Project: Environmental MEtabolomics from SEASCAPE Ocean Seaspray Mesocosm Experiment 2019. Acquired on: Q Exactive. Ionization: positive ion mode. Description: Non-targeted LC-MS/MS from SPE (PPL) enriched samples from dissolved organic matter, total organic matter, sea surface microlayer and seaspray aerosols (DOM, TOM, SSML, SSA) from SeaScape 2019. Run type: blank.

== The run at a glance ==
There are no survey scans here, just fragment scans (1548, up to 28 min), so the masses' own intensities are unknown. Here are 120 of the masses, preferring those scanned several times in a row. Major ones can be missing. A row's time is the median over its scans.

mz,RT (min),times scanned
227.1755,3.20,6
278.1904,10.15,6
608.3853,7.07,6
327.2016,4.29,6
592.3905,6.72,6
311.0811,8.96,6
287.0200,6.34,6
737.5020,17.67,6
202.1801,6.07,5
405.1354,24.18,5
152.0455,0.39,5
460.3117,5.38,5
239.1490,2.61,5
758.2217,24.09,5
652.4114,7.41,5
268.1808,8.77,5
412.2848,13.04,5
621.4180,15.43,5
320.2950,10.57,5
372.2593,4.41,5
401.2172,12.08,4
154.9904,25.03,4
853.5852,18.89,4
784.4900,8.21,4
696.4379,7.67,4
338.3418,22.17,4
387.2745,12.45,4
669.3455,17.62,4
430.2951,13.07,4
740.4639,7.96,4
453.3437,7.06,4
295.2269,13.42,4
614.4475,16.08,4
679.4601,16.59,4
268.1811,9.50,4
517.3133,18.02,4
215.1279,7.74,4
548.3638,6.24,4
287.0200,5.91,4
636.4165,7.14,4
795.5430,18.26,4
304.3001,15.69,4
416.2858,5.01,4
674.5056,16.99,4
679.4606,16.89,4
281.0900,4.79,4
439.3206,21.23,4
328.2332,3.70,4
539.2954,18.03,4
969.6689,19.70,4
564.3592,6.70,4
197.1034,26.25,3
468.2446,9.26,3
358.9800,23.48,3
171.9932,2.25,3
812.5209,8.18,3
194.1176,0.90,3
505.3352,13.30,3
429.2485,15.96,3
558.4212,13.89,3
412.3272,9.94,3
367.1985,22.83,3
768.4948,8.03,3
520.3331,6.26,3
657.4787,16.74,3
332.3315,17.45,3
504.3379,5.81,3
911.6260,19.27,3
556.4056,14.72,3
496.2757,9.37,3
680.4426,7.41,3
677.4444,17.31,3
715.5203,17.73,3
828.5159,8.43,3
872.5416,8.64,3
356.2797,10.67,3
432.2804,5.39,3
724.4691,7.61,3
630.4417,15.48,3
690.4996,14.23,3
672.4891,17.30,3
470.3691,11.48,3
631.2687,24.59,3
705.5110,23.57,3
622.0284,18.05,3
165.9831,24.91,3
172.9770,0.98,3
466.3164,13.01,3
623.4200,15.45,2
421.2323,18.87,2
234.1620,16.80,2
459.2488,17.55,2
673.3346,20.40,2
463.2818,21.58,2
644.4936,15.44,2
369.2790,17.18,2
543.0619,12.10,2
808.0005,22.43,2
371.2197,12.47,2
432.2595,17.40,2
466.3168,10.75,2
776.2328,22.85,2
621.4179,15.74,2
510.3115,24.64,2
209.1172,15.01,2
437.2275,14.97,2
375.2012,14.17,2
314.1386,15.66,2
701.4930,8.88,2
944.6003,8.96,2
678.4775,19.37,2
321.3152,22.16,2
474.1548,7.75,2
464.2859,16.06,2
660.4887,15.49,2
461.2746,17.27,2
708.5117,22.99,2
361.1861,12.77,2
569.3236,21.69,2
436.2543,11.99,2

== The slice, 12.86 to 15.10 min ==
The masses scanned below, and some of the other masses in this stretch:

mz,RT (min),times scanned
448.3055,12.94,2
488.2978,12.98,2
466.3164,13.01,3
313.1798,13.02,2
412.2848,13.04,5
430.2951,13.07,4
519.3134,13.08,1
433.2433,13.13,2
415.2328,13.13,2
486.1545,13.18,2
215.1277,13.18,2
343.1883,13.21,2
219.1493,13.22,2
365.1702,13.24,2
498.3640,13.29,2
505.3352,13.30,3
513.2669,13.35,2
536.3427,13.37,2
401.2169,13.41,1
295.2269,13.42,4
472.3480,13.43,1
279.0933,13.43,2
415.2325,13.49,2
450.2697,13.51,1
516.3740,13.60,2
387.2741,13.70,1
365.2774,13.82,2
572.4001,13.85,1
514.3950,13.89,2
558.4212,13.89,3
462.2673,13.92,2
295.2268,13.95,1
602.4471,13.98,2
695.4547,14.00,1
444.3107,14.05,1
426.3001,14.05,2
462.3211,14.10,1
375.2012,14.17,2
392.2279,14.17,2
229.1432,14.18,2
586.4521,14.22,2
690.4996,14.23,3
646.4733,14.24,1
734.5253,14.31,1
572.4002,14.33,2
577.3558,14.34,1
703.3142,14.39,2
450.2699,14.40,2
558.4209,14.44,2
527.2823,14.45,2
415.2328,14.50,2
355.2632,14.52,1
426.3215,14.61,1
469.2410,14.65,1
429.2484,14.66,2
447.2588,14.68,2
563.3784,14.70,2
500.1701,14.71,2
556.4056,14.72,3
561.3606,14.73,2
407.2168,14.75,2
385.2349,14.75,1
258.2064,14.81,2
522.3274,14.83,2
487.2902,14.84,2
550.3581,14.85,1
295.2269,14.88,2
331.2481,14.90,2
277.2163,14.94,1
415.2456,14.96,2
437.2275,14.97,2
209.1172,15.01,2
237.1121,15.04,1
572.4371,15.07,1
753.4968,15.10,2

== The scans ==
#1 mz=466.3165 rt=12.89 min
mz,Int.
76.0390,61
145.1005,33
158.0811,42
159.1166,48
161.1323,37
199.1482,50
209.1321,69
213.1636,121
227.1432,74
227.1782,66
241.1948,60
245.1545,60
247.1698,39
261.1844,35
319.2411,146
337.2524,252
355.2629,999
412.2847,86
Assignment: [M+H]+ of C26H43NO6; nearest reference CC(CCC(=O)O)C1CCC2C3C(O)CC4CC(NCC(=O)O)CCC4(C)C3CC(O)C12C, or a close isomer.
Annotated peaks: 76.0390 = C2H6NO2+ | 145.1005 = C11H13+ | 159.1166 = C12H15+ | 161.1323 = C12H17+ | 199.1482 = C15H19+ | 209.1321 = C16H17+ | 213.1636 = C16H21+ | 227.1432 = C16H19O+ | 241.1948 = C18H25+ | 247.1698 = C16H23O2+ | 261.1844 = C17H25O2+ | 319.2411 = C24H31+ | 337.2524 = C24H33O+ | 355.2629 = C24H35O2+

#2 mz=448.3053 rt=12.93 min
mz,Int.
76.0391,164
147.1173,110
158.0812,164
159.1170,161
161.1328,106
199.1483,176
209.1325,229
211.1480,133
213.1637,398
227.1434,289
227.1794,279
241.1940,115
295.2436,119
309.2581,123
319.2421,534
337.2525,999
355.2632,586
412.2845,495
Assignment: Appears at about the same time as scan 1, and together they fit one molecule, C26H43NO6, as [M+H]+ there and [M+H-H2O]+ here. Without that clue: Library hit: glycocholic acid; C26H43NO6; [M+H-H2O]+; CC(CCC(=O)NCC(=O)O)C1CCC2C3C(O)CC4CC(O)CCC4(C)C3CC(O)C12C. Compound class: Lipids and lipid-like molecules / Steroids and steroid derivatives.
Annotated peaks: 76.0391 = C2H6NO2+ | 147.1173 = C11H15+ | 158.0812 = C7H12NO3+ (*C(C)CCC(=O)NCC(=O)O) | 159.1170 = C12H15+ | 161.1328 = C12H17+ | 199.1483 = C15H19+ | 209.1325 = C16H17+ | 211.1480 = C16H19+ | 213.1637 = C16H21+ | 227.1434 = C16H19O+ | 227.1794 = C17H23+ | 309.2581 = C23H33+ | 319.2421 = C24H31+ | 337.2525 = C24H33O+ | 355.2632 = C24H35O2+ loss of C2H7NO3 | 412.2845 = C26H38NO3+ loss of 2 H2O

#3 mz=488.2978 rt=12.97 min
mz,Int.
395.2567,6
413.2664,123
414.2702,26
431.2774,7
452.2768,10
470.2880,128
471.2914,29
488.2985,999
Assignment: Elutes with scan 1, and together they fit one molecule, C26H43NO6, as [M+H]+ there and [M+Na]+ here. Without that clue: [M+Na]+ of C26H43NO6; probably glycocholic acid, CC(CCC(=O)NCC(=O)O)C1CCC2C3C(O)CC4CC(O)CCC4(C)C3CC(O)C12C or a near isomer. (p = 0.81). Likely class: Steroids and steroid derivatives.
Annotated peaks: 413.2664 = C24H38NaO4+ loss of C2H5NO2 | 431.2774 = C24H40NaO5+ loss of C2H3NO | 470.2880 = C26H41NNaO5+ loss of H2O | 488.2985 = C26H43NNaO6+ precursor
Ranked candidates for C26H43NO6 [M+Na]+: glycocholic acid, CC(CCC(=O)NCC(=O)O)C1CCC2C3C(O)CC4CC(O)CCC4(C)C3CC(O)C12C 39% | CC(CCC(=O)NCC(=O)O)C1CCC2C3CC(O)C4CC(O)CCC4(C)C3CC(O)C12C 11% | CC(CCC(=O)NCC(=O)O)C1CCC2C3(O)CCC4CC(O)CCC4(C)C3CC(O)C12C 5% | something else 45%

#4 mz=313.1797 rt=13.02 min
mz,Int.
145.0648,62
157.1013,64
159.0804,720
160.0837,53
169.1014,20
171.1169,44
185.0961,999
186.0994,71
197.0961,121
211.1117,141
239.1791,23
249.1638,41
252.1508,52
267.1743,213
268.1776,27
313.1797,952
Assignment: Ion formula C20H25O3+; adduct and structure open. (p = 1.00). Likely class: Prenol lipids.
Annotated peaks: 145.0648 = C10H9O+ | 157.1013 = C12H13+ | 159.0804 = C11H11O+ | 171.1169 = C13H15+ | 185.0961 = C13H13O+ | 197.0961 = C14H13O+ | 211.1117 = C15H15O+ | 249.1638 = C19H21+ loss of CH2O2 + H2O | 267.1743 = C19H23O+ loss of CH2O2 | 313.1797 = C20H25O3+ precursor

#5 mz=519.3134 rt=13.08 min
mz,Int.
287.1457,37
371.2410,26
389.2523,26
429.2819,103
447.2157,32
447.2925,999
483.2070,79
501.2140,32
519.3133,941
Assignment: Likely formula C24H48O10 ([M+Na]+, ion C24H48NaO10+). (p = 0.93). Likely class: Carboxylic acids and derivatives.
Annotated peaks: 429.2819 = C21H42NaO7+ loss of C3H6O3 | 447.2925 = C21H44NaO8+ loss of C3H4O2 | 519.3133 = C24H48NaO10+ precursor
Ranked candidates for C24H48O10 [M+Na]+: CCCCCCCOCCOCCOCCOCCOCCOCCOCCOCCC(=O)O 39% | CC(O)COC(C)COC(C)COC(C)COC(C)COC(C)COC(C)COCCC(=O)O 6% | something else 55%

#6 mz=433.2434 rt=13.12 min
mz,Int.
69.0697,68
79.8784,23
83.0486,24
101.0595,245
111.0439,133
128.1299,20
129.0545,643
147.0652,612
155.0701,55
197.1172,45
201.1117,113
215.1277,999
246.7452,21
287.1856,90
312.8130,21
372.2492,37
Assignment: Ion formula C21H37O9+; adduct and structure open. (p = 0.96).
Annotated peaks: 69.0697 = C5H9+ | 101.0595 = C5H9O2+ | 111.0439 = C6H7O2+ | 129.0545 = C6H9O3+ | 147.0652 = C6H11O4+ | 155.0701 = C8H11O3+ | 197.1172 = C11H17O3+ | 201.1117 = C10H17O4+ | 215.1277 = C11H19O4+ | 287.1856 = C15H27O5+

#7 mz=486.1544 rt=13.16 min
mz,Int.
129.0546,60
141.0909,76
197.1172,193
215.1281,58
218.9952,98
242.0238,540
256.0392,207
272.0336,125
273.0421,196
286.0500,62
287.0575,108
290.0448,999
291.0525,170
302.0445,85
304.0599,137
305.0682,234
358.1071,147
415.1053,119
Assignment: Ranked ion formulas (unconfirmed): C28H24NO7+ 0.85. Under C28H24NO7+: fragments: 358.1071 C22H16NO4+, 304.0599 C18H10NO4+, 141.0909 C8H13O2+, 129.0546 C6H9O3+.

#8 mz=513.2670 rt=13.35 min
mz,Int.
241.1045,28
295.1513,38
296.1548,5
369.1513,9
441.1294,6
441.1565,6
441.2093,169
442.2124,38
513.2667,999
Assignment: Likely formula C24H42O10 ([M+Na]+, ion C24H42NaO10+). (p = 0.98).
Annotated peaks: 241.1045 = C10H18NaO5+ | 295.1513 = C14H24NaO5+ | 369.1513 = C16H26NaO8+ | 441.2093 = C20H34NaO9+ loss of C4H8O | 513.2667 = C24H42NaO10+ precursor
Ranked candidates for C24H42O10 [M+Na]+: O=C(CCCCC(=O)OCCCCOC(=O)CCCCC(=O)OCCCCO)OCCCCO 14% | something else 86%

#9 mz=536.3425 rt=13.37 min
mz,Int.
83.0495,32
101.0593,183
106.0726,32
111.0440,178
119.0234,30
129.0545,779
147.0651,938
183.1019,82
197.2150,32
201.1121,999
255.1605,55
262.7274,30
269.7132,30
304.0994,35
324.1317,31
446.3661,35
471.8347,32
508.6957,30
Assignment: Likely formula C26H46O10 ([M+NH4]+, ion C26H50NO10+). (p = 0.80).
Annotated peaks: 101.0593 = C5H9O2+ | 111.0440 = C6H7O2+ | 129.0545 = C6H9O3+ | 147.0651 = C6H11O4+ | 183.1019 = C10H15O3+ | 201.1121 = C10H17O4+

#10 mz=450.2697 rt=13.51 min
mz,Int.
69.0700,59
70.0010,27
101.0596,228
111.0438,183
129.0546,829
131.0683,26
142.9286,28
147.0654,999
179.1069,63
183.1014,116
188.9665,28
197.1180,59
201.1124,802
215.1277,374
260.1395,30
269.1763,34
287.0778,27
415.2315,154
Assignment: Likely formula C21H36O9 ([M+NH4]+, ion C21H40NO9+). (p = 0.97).
Annotated peaks: 69.0700 = C5H9+ | 101.0596 = C5H9O2+ | 111.0438 = C6H7O2+ | 129.0546 = C6H9O3+ | 147.0654 = C6H11O4+ | 179.1069 = C11H15O2+ | 183.1014 = C10H15O3+ | 197.1180 = C11H17O3+ | 201.1124 = C10H17O4+ | 215.1277 = C11H19O4+ | 415.2315 = C21H35O8+ loss of H2O + NH3

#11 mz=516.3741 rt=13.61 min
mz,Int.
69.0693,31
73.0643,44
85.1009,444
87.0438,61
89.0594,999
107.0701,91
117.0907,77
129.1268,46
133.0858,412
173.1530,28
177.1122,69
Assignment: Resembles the [M+NH4]+ spectrum of Polidocanol (CCCCCCCCCCCCOCCOCCOCCOCCOCCOCCOCCOCCOCCO, m/z 600.4681); the precursor differs by -C6H12. Formula C24H50O10, [M+NH4]+. The link is tentative.
Annotated peaks: 69.0693 = C5H9+ | 73.0643 = C4H9O+ | 85.1009 = C6H13+ | 87.0438 = C4H7O2+ | 89.0594 = C4H9O2+ | 107.0701 = C4H11O3+ | 117.0907 = C6H13O2+ | 129.1268 = C8H17O+ | 133.0858 = C6H13O3+ | 173.1530 = C10H21O2+ | 177.1122 = C8H17O4+

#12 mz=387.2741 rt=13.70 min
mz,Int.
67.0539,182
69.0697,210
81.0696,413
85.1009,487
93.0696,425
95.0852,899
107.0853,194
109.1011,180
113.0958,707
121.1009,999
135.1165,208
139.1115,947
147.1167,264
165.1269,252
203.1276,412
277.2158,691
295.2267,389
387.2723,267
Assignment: Ion formula C21H39O6+; adduct and structure open. (p = 0.97).
Annotated peaks: 67.0539 = C5H7+ | 69.0697 = C5H9+ | 81.0696 = C6H9+ | 85.1009 = C6H13+ | 93.0696 = C7H9+ | 95.0852 = C7H11+ | 107.0853 = C8H11+ | 109.1011 = C8H13+ | 113.0958 = C7H13O+ | 121.1009 = C9H13+ | 135.1165 = C10H15+ | 139.1115 = C9H15O+ | 147.1167 = C11H15+ | 165.1269 = C11H17O+ | 203.1276 = C10H19O4+ | 277.2158 = C18H29O2+ | 295.2267 = C18H31O3+ loss of C3H8O3 | 387.2723 = C21H39O6+ precursor

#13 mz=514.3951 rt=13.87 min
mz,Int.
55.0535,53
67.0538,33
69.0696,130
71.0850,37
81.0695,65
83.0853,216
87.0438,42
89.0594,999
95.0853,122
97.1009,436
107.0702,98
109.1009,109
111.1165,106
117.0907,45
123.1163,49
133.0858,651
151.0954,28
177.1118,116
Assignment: Likely formula C25H52O9 ([M+NH4]+, ion C25H56NO9+). (p = 0.98).
Annotated peaks: 55.0535 = C4H7+ | 69.0696 = C5H9+ | 81.0695 = C6H9+ | 83.0853 = C6H11+ | 87.0438 = C4H7O2+ | 89.0594 = C4H9O2+ | 95.0853 = C7H11+ | 97.1009 = C7H13+ | 107.0702 = C4H11O3+ | 109.1009 = C8H13+ | 111.1165 = C8H15+ | 117.0907 = C6H13O2+ | 123.1163 = C9H15+ | 133.0858 = C6H13O3+ | 177.1118 = C8H17O4+
Ranked candidates for C25H52O9 [M+NH4]+: CCCCCCCCCC(O)COCCOCCOCCOCCOCCOCCOCCO 19% | OCCCCCCCCCCCOCCOCCOCCOCCOCCOCCOCCO (in silico) 15% | something else 66%

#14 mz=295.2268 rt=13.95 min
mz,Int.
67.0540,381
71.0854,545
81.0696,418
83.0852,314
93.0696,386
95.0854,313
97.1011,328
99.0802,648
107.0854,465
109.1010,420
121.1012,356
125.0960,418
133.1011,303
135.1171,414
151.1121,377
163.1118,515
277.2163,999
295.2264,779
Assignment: A weak lead: FA 18:3;O, C18H30O3, [M+H]+. (p = 0.53).
Annotated peaks: 67.0540 = C5H7+ | 71.0854 = C5H11+ | 81.0696 = C6H9+ | 83.0852 = C6H11+ | 93.0696 = C7H9+ | 95.0854 = C7H11+ | 97.1011 = C7H13+ | 99.0802 = C6H11O+ | 107.0854 = C8H11+ | 109.1010 = C8H13+ | 121.1012 = C9H13+ | 125.0960 = C8H13O+ | 133.1011 = C10H13+ | 135.1171 = C10H15+ | 151.1121 = C10H15O+ | 163.1118 = C11H15O+ | 277.2163 = C18H29O2+ loss of H2O | 295.2264 = C18H31O3+ precursor

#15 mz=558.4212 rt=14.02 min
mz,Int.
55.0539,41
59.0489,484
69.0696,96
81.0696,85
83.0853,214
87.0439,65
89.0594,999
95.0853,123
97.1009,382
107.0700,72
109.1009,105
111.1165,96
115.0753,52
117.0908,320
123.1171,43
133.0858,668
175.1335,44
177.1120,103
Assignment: Likely formula C27H56O10 ([M+NH4]+, ion C27H60NO10+). (p = 0.96). Likely class: Organooxygen compounds.
Annotated peaks: 55.0539 = C4H7+ | 59.0489 = C3H7O+ | 69.0696 = C5H9+ | 81.0696 = C6H9+ | 83.0853 = C6H11+ | 87.0439 = C4H7O2+ | 89.0594 = C4H9O2+ | 95.0853 = C7H11+ | 97.1009 = C7H13+ | 107.0700 = C4H11O3+ | 109.1009 = C8H13+ | 111.1165 = C8H15+ | 115.0753 = C6H11O2+ | 117.0908 = C6H13O2+ | 123.1171 = C9H15+ | 133.0858 = C6H13O3+ | 175.1335 = C9H19O3+ | 177.1120 = C8H17O4+
Ranked candidates for C27H56O10 [M+NH4]+: OCCCCCCCCCCCOCCOCCOCCOCCOCCOCCOCCOCCO (in silico) 9% | CCCCCCCCCC(O)COCCOCCOCCOCCOCCOCCOCCOCCO 6% | something else 85%

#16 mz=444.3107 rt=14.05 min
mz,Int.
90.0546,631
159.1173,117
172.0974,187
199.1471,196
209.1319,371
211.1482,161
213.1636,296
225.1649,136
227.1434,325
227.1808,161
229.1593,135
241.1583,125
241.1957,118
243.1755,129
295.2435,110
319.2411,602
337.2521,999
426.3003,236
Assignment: Ion formula C27H42NO4+; adduct and structure open. (p = 1.00). Likely class: Steroids and steroid derivatives.
Annotated peaks: 90.0546 = C3H8NO2+ | 159.1173 = C12H15+ | 172.0974 = C8H14NO3+ | 199.1471 = C15H19+ | 209.1319 = C16H17+ | 211.1482 = C16H19+ | 213.1636 = C16H21+ | 227.1434 = C16H19O+ | 229.1593 = C16H21O+ | 241.1583 = C17H21O+ | 241.1957 = C18H25+ | 319.2411 = C24H31+ | 337.2521 = C24H33O+ | 426.3003 = C27H40NO3+ loss of H2O

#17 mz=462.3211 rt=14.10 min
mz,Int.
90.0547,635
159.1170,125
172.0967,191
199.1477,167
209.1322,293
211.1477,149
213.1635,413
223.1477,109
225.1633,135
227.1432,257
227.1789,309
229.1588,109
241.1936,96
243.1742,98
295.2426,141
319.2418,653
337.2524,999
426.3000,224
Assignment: Level 2: Ala-CA | C27H45NO6 | [M+H-H2O]+ | CC(NC(=O)CCC(C)C1CCC2C3C(O)CC4CC(O)CCC4(C)C3CC(O)C12C)C(=O)O.
Annotated peaks: 90.0547 = C3H8NO2+ | 159.1170 = C12H15+ | 172.0967 = C8H14NO3+ (*C(C)CCC(=O)NC(C)C(=O)O) | 199.1477 = C15H19+ | 209.1322 = C16H17+ | 211.1477 = C16H19+ | 213.1635 = C16H21+ | 223.1477 = C17H19+ | 225.1633 = C17H21+ | 227.1432 = C16H19O+ | 227.1789 = C17H23+ | 229.1588 = C16H21O+ | 295.2426 = C22H31+ | 319.2418 = C24H31+ | 337.2524 = C24H33O+ | 426.3000 = C27H40NO3+ loss of 2 H2O

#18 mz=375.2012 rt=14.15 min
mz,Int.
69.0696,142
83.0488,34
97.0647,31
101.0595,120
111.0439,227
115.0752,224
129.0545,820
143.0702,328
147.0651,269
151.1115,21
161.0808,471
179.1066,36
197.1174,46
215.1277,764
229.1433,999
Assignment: Ion formula C18H31O8+; adduct and structure open. (p = 1.00). Likely class: Carboxylic acids and derivatives.
Annotated peaks: 69.0696 = C5H9+ | 101.0595 = C5H9O2+ | 111.0439 = C6H7O2+ | 115.0752 = C6H11O2+ | 129.0545 = C6H9O3+ | 143.0702 = C7H11O3+ | 147.0651 = C6H11O4+ | 161.0808 = C7H13O4+ | 197.1174 = C11H17O3+ | 215.1277 = C11H19O4+ | 229.1433 = C12H21O4+

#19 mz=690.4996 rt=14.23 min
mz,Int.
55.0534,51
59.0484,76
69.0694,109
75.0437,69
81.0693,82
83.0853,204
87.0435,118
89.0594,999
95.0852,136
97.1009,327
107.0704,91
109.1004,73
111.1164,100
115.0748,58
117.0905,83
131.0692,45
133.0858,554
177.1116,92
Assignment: Likely formula C33H68O13 ([M+NH4]+, ion C33H72NO13+). (p = 0.95). Likely class: Organooxygen compounds.
Annotated peaks: 55.0534 = C4H7+ | 59.0484 = C3H7O+ | 69.0694 = C5H9+ | 75.0437 = C3H7O2+ | 81.0693 = C6H9+ | 83.0853 = C6H11+ | 87.0435 = C4H7O2+ | 89.0594 = C4H9O2+ | 95.0852 = C7H11+ | 97.1009 = C7H13+ | 107.0704 = C4H11O3+ | 109.1004 = C8H13+ | 111.1164 = C8H15+ | 115.0748 = C6H11O2+ | 117.0905 = C6H13O2+ | 131.0692 = C6H11O3+ | 133.0858 = C6H13O3+ | 177.1116 = C8H17O4+
Ranked candidates for C33H68O13 [M+NH4]+: OCCCCCCCCCCCOCCOCCOCCOCCOCCOCCOCCOCCOCCOCCOCCO (in silico) 11% | something else 89%

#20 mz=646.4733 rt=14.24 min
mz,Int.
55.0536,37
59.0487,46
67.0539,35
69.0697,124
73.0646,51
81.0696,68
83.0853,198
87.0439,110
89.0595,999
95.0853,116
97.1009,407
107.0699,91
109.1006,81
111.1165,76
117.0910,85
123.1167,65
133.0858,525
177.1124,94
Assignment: Likely formula C31H64O12 ([M+NH4]+, ion C31H68NO12+). (p = 0.98).
Annotated peaks: 59.0487 = C3H7O+ | 69.0697 = C5H9+ | 73.0646 = C4H9O+ | 81.0696 = C6H9+ | 83.0853 = C6H11+ | 87.0439 = C4H7O2+ | 89.0595 = C4H9O2+ | 95.0853 = C7H11+ | 97.1009 = C7H13+ | 107.0699 = C4H11O3+ | 109.1006 = C8H13+ | 111.1165 = C8H15+ | 117.0910 = C6H13O2+ | 123.1167 = C9H15+ | 133.0858 = C6H13O3+ | 177.1124 = C8H17O4+
Ranked candidates for C31H64O12 [M+NH4]+: OCCCCCCCCCCCOCCOCCOCCOCCOCCOCCOCCOCCOCCOCCO (in silico) 4% | CCCCCCCCCC(O)COCCOCCOCCOCCOCCOCCOCCOCCOCCOCCO (in silico) 4% | CCCCCCCCCCC(O)OCCOCCOCCOCCOCCOCCOCCOCCOCCOCCO (in silico) 3% | something else 89%

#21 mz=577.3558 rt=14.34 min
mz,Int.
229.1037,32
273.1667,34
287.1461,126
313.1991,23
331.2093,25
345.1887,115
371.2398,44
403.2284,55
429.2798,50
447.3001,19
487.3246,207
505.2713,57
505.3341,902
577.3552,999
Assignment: Likely formula C27H54O11 ([M+Na]+, ion C27H54NaO11+). (p = 0.94).
Annotated peaks: 287.1461 = C12H24NaO6+ | 345.1887 = C15H30NaO7+ | 371.2398 = C18H36NaO6+ | 505.3341 = C24H50NaO9+ loss of C3H4O2 | 577.3552 = C27H54NaO11+ precursor
Ranked candidates for C27H54O11 [M+Na]+: CC(O)COC(C)COC(C)COC(C)COC(C)COC(C)COC(C)COC(C)COCCC(=O)O 25% | CC(CO)OCC(C)OCC(C)OCC(C)OCC(C)OCC(C)OCC(C)OCC(C)OCCC(=O)O (in silico) 5% | something else 70%

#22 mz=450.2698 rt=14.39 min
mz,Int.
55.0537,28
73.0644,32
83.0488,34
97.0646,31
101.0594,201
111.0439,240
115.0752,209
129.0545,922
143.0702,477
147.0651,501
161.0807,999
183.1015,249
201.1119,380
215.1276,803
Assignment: Likely formula C21H36O9 ([M+NH4]+, ion C21H40NO9+). (p = 0.98).
Annotated peaks: 101.0594 = C5H9O2+ | 111.0439 = C6H7O2+ | 115.0752 = C6H11O2+ | 129.0545 = C6H9O3+ | 143.0702 = C7H11O3+ | 147.0651 = C6H11O4+ | 161.0807 = C7H13O4+ | 183.1015 = C10H15O3+ | 201.1119 = C10H17O4+ | 215.1276 = C11H19O4+

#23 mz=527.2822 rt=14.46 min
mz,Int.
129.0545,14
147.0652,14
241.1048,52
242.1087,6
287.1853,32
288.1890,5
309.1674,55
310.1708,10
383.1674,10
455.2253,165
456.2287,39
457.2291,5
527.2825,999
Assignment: Likely formula C25H44O10 ([M+Na]+, ion C25H44NaO10+). (p = 0.94).
Annotated peaks: 129.0545 = C6H9O3+ | 147.0652 = C6H11O4+ | 241.1048 = C10H18NaO5+ | 287.1853 = C15H27O5+ | 309.1674 = C15H26NaO5+ | 383.1674 = C17H28NaO8+ | 455.2253 = C21H36NaO9+ loss of C4H8O | 527.2825 = C25H44NaO10+ precursor
Ranked candidates for C25H44O10 [M+Na]+: CCC(O)COC(=O)CCCCC(=O)OCC(C)(C)COC(=O)CCCCC(=O)OCC(O)CC (in silico) 9% | CC(C)(COC(=O)CCCCC(=O)OCCCCO)COC(=O)CCCCC(=O)OCCCCO (in silico) 3% | something else 88%

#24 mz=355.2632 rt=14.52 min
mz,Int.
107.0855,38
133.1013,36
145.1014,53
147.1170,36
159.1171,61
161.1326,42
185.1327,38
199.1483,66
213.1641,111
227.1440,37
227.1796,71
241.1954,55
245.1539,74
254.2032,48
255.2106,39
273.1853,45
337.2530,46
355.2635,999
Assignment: Ion formula C24H35O2+; adduct and structure open. (p = 1.00). Likely class: Steroids and steroid derivatives.
Annotated peaks: 107.0855 = C8H11+ | 133.1013 = C10H13+ | 145.1014 = C11H13+ | 147.1170 = C11H15+ | 159.1171 = C12H15+ | 161.1326 = C12H17+ | 185.1327 = C14H17+ | 199.1483 = C15H19+ | 213.1641 = C16H21+ | 227.1796 = C17H23+ | 241.1954 = C18H25+ | 245.1539 = C16H21O2+ | 254.2032 = C19H26+• | 255.2106 = C19H27+ | 273.1853 = C18H25O2+ loss of C6H10 | 337.2530 = C24H33O+ loss of H2O | 355.2635 = C24H35O2+ precursor

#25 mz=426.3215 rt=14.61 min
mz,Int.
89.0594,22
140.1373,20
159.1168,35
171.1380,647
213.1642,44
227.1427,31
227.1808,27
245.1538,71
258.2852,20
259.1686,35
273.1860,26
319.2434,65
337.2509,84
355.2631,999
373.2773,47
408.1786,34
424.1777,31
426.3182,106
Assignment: [M+NH4]+ of C24H40O5; a weak lead is cholic acid, CC(CCC(=O)O)C1CCC2C3C(O)CC4CC(O)CCC4(C)C3CC(O)C12C or something close to it. (p = 0.56). Likely class: Steroids and steroid derivatives.
Annotated peaks: 171.1380 = C10H19O2+ | 213.1642 = C16H21+ | 355.2631 = C24H35O2+ | 426.3182 = C24H44NO5+ precursor
Ranked candidates for C24H40O5 [M+NH4]+: cholic acid, CC(CCC(=O)O)C1CCC2C3C(O)CC4CC(O)CCC4(C)C3CC(O)C12C 10% | 1beta,3alpha,7alpha-Trihydroxy-5beta-cholan-24-oic Acid, CC(CCC(=O)O)C1CCC2C3C(O)CC4CC(O)CC(O)C4(C)C3CCC12C 8% | CC(CCC(=O)O)C1CC(O)C2C3CCC4CC(O)CCC4(C)C3C(O)CC12C 6% | CC(CCC(=O)O)C1(O)CCC2C3C(O)CC4CC(O)CCC4(C)C3CCC21C 4% | something else 72%

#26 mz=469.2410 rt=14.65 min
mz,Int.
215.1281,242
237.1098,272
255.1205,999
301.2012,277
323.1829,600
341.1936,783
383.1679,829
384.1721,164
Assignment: Likely formula C22H38O9 ([M+Na]+, ion C22H38NaO9+). (p = 0.94).
Annotated peaks: 215.1281 = C11H19O4+ | 237.1098 = C11H18NaO4+ | 255.1205 = C11H20NaO5+ | 301.2012 = C16H29O5+ | 323.1829 = C16H28NaO5+ | 341.1936 = C16H30NaO6+ | 383.1679 = C17H28NaO8+ loss of C5H10O

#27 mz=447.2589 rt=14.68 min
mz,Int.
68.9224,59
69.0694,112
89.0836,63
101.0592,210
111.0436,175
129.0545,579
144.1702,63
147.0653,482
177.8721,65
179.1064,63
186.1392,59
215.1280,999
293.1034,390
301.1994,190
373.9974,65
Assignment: Elutes with scan 26, and together they fit one molecule, C22H38O9, as [M+Na]+ there and [M+H]+ here. The ion is then C22H39O9+.
Annotated peaks: 69.0694 = C5H9+ | 101.0592 = C5H9O2+ | 111.0436 = C6H7O2+ | 129.0545 = C6H9O3+ | 147.0653 = C6H11O4+ | 179.1064 = C11H15O2+ | 215.1280 = C11H19O4+

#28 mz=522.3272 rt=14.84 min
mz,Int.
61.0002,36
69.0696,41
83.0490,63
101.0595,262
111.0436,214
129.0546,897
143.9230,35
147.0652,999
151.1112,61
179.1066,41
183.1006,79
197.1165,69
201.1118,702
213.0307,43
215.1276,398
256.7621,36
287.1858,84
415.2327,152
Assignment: Likely formula C25H44O10 ([M+NH4]+, ion C25H48NO10+). (p = 0.94).
Annotated peaks: 69.0696 = C5H9+ | 83.0490 = C5H7O+ | 101.0595 = C5H9O2+ | 111.0436 = C6H7O2+ | 129.0546 = C6H9O3+ | 147.0652 = C6H11O4+ | 151.1112 = C10H15O+ | 179.1066 = C11H15O2+ | 183.1006 = C10H15O3+ | 197.1165 = C11H17O3+ | 201.1118 = C10H17O4+ | 215.1276 = C11H19O4+ | 287.1858 = C15H27O5+

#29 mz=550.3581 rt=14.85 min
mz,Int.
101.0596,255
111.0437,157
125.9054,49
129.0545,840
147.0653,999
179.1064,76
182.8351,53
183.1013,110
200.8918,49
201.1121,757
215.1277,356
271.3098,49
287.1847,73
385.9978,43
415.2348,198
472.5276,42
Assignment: Best ion formula, uncertain: C27H52NO10+. (p = 0.51).
Annotated peaks: 101.0596 = C5H9O2+ | 111.0437 = C6H7O2+ | 129.0545 = C6H9O3+ | 147.0653 = C6H11O4+ | 179.1064 = C11H15O2+ | 183.1013 = C10H15O3+ | 201.1121 = C10H17O4+ | 215.1277 = C11H19O4+ | 287.1847 = C15H27O5+

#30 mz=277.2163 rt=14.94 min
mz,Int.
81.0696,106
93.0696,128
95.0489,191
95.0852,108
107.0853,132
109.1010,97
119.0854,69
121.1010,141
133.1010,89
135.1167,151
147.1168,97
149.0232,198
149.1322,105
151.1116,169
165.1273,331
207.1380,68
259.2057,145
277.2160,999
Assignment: Ion formula C18H29O2+; adduct and structure open. (p = 1.00).
Annotated peaks: 81.0696 = C6H9+ | 93.0696 = C7H9+ | 95.0489 = C6H7O+ | 95.0852 = C7H11+ | 107.0853 = C8H11+ | 109.1010 = C8H13+ | 119.0854 = C9H11+ | 121.1010 = C9H13+ | 133.1010 = C10H13+ | 135.1167 = C10H15+ | 147.1168 = C11H15+ | 149.1322 = C11H17+ | 151.1116 = C10H15O+ | 165.1273 = C11H17O+ | 207.1380 = C13H19O2+ loss of C5H10 | 259.2057 = C18H27O+ loss of H2O | 277.2160 = C18H29O2+ precursor

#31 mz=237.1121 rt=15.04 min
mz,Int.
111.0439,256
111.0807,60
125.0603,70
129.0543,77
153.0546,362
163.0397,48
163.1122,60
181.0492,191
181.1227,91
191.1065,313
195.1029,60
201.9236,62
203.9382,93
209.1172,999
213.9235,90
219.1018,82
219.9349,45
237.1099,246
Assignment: Ion formula C13H17O4+; adduct and structure open. (p = 0.99).
Annotated peaks: 111.0439 = C6H7O2+ | 111.0807 = C7H11O+ | 125.0603 = C7H9O2+ | 129.0543 = C6H9O3+ | 153.0546 = C8H9O3+ loss of C5H8O | 163.0397 = C9H7O3+ loss of C4H10O | 163.1122 = C11H15O+ loss of C2H2O3 | 181.0492 = C9H9O4+ loss of C4H8 | 181.1227 = C11H17O2+ loss of C2O2 | 191.1065 = C12H15O2+ loss of CH2O2 | 209.1172 = C12H17O3+ loss of CO | 219.1018 = C13H15O3+ loss of H2O | 237.1099 = C13H17O4+ precursor
Ranked candidates for C13H16O4 [M+H]+: CC1(C)CC(=O)C2=C(C1)OC1OC(=O)CC21C 10% | CC1(C)CC(=O)C2=C(C1)OC1(CCC(=O)O1)C2 6% | something else 84%

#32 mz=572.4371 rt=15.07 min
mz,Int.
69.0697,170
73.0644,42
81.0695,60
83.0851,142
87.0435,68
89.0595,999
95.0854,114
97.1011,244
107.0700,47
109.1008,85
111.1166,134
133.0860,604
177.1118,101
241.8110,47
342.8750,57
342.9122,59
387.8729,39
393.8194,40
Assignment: Likely formula C28H58O10 ([M+NH4]+, ion C28H62NO10+). (p = 0.95).
Annotated peaks: 69.0697 = C5H9+ | 73.0644 = C4H9O+ | 81.0695 = C6H9+ | 83.0851 = C6H11+ | 87.0435 = C4H7O2+ | 89.0595 = C4H9O2+ | 95.0854 = C7H11+ | 97.1011 = C7H13+ | 107.0700 = C4H11O3+ | 109.1008 = C8H13+ | 111.1166 = C8H15+ | 133.0860 = C6H13O3+ | 177.1118 = C8H17O4+
Ranked candidates for C28H58O10 [M+NH4]+: CCCCCCCCCCC(O)COCCOCCOCCOCCOCCOCCOCCOCCO 19% | OCCCCCCCCCCCCOCCOCCOCCOCCOCCOCCOCCOCCO (in silico) 11% | something else 70%

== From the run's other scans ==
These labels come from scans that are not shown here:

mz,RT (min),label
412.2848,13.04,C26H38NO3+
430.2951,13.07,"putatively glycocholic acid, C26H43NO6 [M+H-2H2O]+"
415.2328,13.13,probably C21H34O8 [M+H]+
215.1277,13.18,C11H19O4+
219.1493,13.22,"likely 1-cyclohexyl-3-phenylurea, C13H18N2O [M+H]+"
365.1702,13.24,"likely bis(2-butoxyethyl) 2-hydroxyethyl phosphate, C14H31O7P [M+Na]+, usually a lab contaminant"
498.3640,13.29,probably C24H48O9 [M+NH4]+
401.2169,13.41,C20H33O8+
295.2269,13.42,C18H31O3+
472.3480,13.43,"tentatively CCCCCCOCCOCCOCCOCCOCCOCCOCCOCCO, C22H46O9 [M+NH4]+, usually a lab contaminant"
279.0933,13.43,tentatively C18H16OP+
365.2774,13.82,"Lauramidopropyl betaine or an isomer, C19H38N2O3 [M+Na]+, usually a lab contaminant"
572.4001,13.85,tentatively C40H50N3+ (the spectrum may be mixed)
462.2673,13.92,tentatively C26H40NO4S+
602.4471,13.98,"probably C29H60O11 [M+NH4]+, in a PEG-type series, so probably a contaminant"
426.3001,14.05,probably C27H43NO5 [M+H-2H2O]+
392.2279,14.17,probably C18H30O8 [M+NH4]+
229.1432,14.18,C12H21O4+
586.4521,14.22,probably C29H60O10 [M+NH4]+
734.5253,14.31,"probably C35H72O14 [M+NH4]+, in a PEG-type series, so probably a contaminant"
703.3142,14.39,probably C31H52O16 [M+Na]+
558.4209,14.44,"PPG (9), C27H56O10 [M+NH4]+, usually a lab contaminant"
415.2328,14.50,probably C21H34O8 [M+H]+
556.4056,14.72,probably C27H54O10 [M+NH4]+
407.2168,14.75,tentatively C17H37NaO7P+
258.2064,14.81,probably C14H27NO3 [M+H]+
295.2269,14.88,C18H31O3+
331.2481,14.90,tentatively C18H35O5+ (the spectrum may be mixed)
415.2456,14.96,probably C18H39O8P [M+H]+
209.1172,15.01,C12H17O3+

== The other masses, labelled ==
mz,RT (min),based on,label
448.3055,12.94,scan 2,"putatively glycocholic acid, C26H43NO6 [M+H-H2O]+"
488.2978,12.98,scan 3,"likely glycocholic acid or an isomer, C26H43NO6 [M+Na]+"
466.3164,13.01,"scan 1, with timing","tentatively CC(CCC(=O)O)C1CCC2C3C(O)CC4CC(NCC(=O)O)CCC4(C)C3CC(O)C12C or an isomer, C26H43NO6 [M+H]+, though it may just be [M+H]+ of the molecule that gives 488.2978 (likely glycocholic acid or an isomer)"
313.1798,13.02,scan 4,C20H25O3+
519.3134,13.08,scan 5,probably C24H48O10 [M+Na]+
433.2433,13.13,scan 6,C21H37O9+
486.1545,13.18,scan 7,unknown
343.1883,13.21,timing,"probably [M+H]+ of the molecule that gives 365.1702 (likely bis(2-butoxyethyl) 2-hydroxyethyl phosphate), usually a lab contaminant"
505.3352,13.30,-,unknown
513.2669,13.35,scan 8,probably C24H42O10 [M+Na]+
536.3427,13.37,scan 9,probably C26H46O10 [M+NH4]+
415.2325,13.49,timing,probably [M+H-H2O]+ of the molecule that gives 450.2697 (C21H36O9)
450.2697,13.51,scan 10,probably C21H36O9 [M+NH4]+
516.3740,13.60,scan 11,probably C24H50O10 [M+NH4]+
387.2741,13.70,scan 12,C21H39O6+
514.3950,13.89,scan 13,"probably C25H52O9 [M+NH4]+, in a PEG-type series, so probably a contaminant"
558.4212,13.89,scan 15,"probably C27H56O10 [M+NH4]+, in a PEG-type series, so probably a contaminant"
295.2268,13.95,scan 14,"tentatively FA 18:3;O, C18H30O3 [M+H]+"
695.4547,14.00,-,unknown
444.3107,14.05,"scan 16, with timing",probably [M+H-2H2O]+ of the molecule that gives 462.3211 (putatively Ala-CA)
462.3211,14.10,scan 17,"putatively Ala-CA, C27H45NO6 [M+H-H2O]+"
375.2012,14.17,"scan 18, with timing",probably [M+H]+ of the molecule that gives 392.2279 (C18H30O8)
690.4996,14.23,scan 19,"probably C33H68O13 [M+NH4]+, in a PEG-type series, so probably a contaminant"
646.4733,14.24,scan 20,"probably C31H64O12 [M+NH4]+, in a PEG-type series, so probably a contaminant"
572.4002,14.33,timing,probably [M+NH4]+ of the molecule that gives 577.3558 (C27H54O11)
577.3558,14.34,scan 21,probably C27H54O11 [M+Na]+
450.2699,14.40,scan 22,probably C21H36O9 [M+NH4]+
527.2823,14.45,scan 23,probably C25H44O10 [M+Na]+
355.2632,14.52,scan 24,C24H35O2+
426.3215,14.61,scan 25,"tentatively cholic acid or an isomer, C24H40O5 [M+NH4]+"
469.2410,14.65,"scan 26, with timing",probably [M+Na]+ of the molecule that gives 447.2588 (C22H38O9)
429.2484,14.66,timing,probably [M+H-H2O]+ of the molecule that gives 447.2588 (C22H38O9)
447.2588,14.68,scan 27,probably C22H38O9 [M+H]+
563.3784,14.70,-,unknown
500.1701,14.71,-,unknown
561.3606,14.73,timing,probably [M+Na]+ of the molecule that gives 556.4056 (C27H54O10)
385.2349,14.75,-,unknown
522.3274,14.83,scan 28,probably C25H44O10 [M+NH4]+
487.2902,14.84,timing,probably [M+H-H2O]+ of the molecule that gives 522.3274 (C25H44O10)
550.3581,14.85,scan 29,tentatively C27H52NO10+
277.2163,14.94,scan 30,C18H29O2+
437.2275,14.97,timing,probably [M+Na]+ of the molecule that gives 415.2456 (C18H39O8P)
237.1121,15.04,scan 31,C13H17O4+
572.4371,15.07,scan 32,probably C28H58O10 [M+NH4]+
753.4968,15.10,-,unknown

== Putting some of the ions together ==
- At 13.24 min, 2 masses probably come from one molecule, likely bis(2-butoxyethyl) 2-hydroxyethyl phosphate (C14H31O7P), usually a lab contaminant: 365.1702 [M+Na]+ and 343.1883 [M+H]+.
- At 13.51 min, 2 masses probably come from one molecule, C21H36O9: 450.2697 [M+NH4]+ and 415.2325 [M+H-H2O]+.
- At 14.10 min, 2 masses probably come from one molecule, putatively Ala-CA (C27H45NO6): 462.3211 [M+H-H2O]+ and 444.3107 [M+H-2H2O]+.
- At 14.17 min, 2 masses probably come from one molecule, C18H30O8: 392.2279 [M+NH4]+ and 375.2012 [M+H]+.
- At 14.34 min, 2 masses probably come from one molecule, C27H54O11: 577.3558 [M+Na]+ and 572.4002 [M+NH4]+.
- At 14.68 min, 3 masses probably come from one molecule, C22H38O9: 447.2588 [M+H]+, 469.2410 [M+Na]+ and 429.2484 [M+H-H2O]+.
- At 14.72 min, 2 masses probably come from one molecule, C27H54O10: 556.4056 [M+NH4]+ and 561.3606 [M+Na]+.
- At 14.83 min, 2 masses probably come from one molecule, C25H44O10: 522.3274 [M+NH4]+ and 487.2902 [M+H-H2O]+.
- At 14.96 min, 2 masses probably come from one molecule, C18H39O8P: 415.2456 [M+H]+ and 437.2275 [M+Na]+.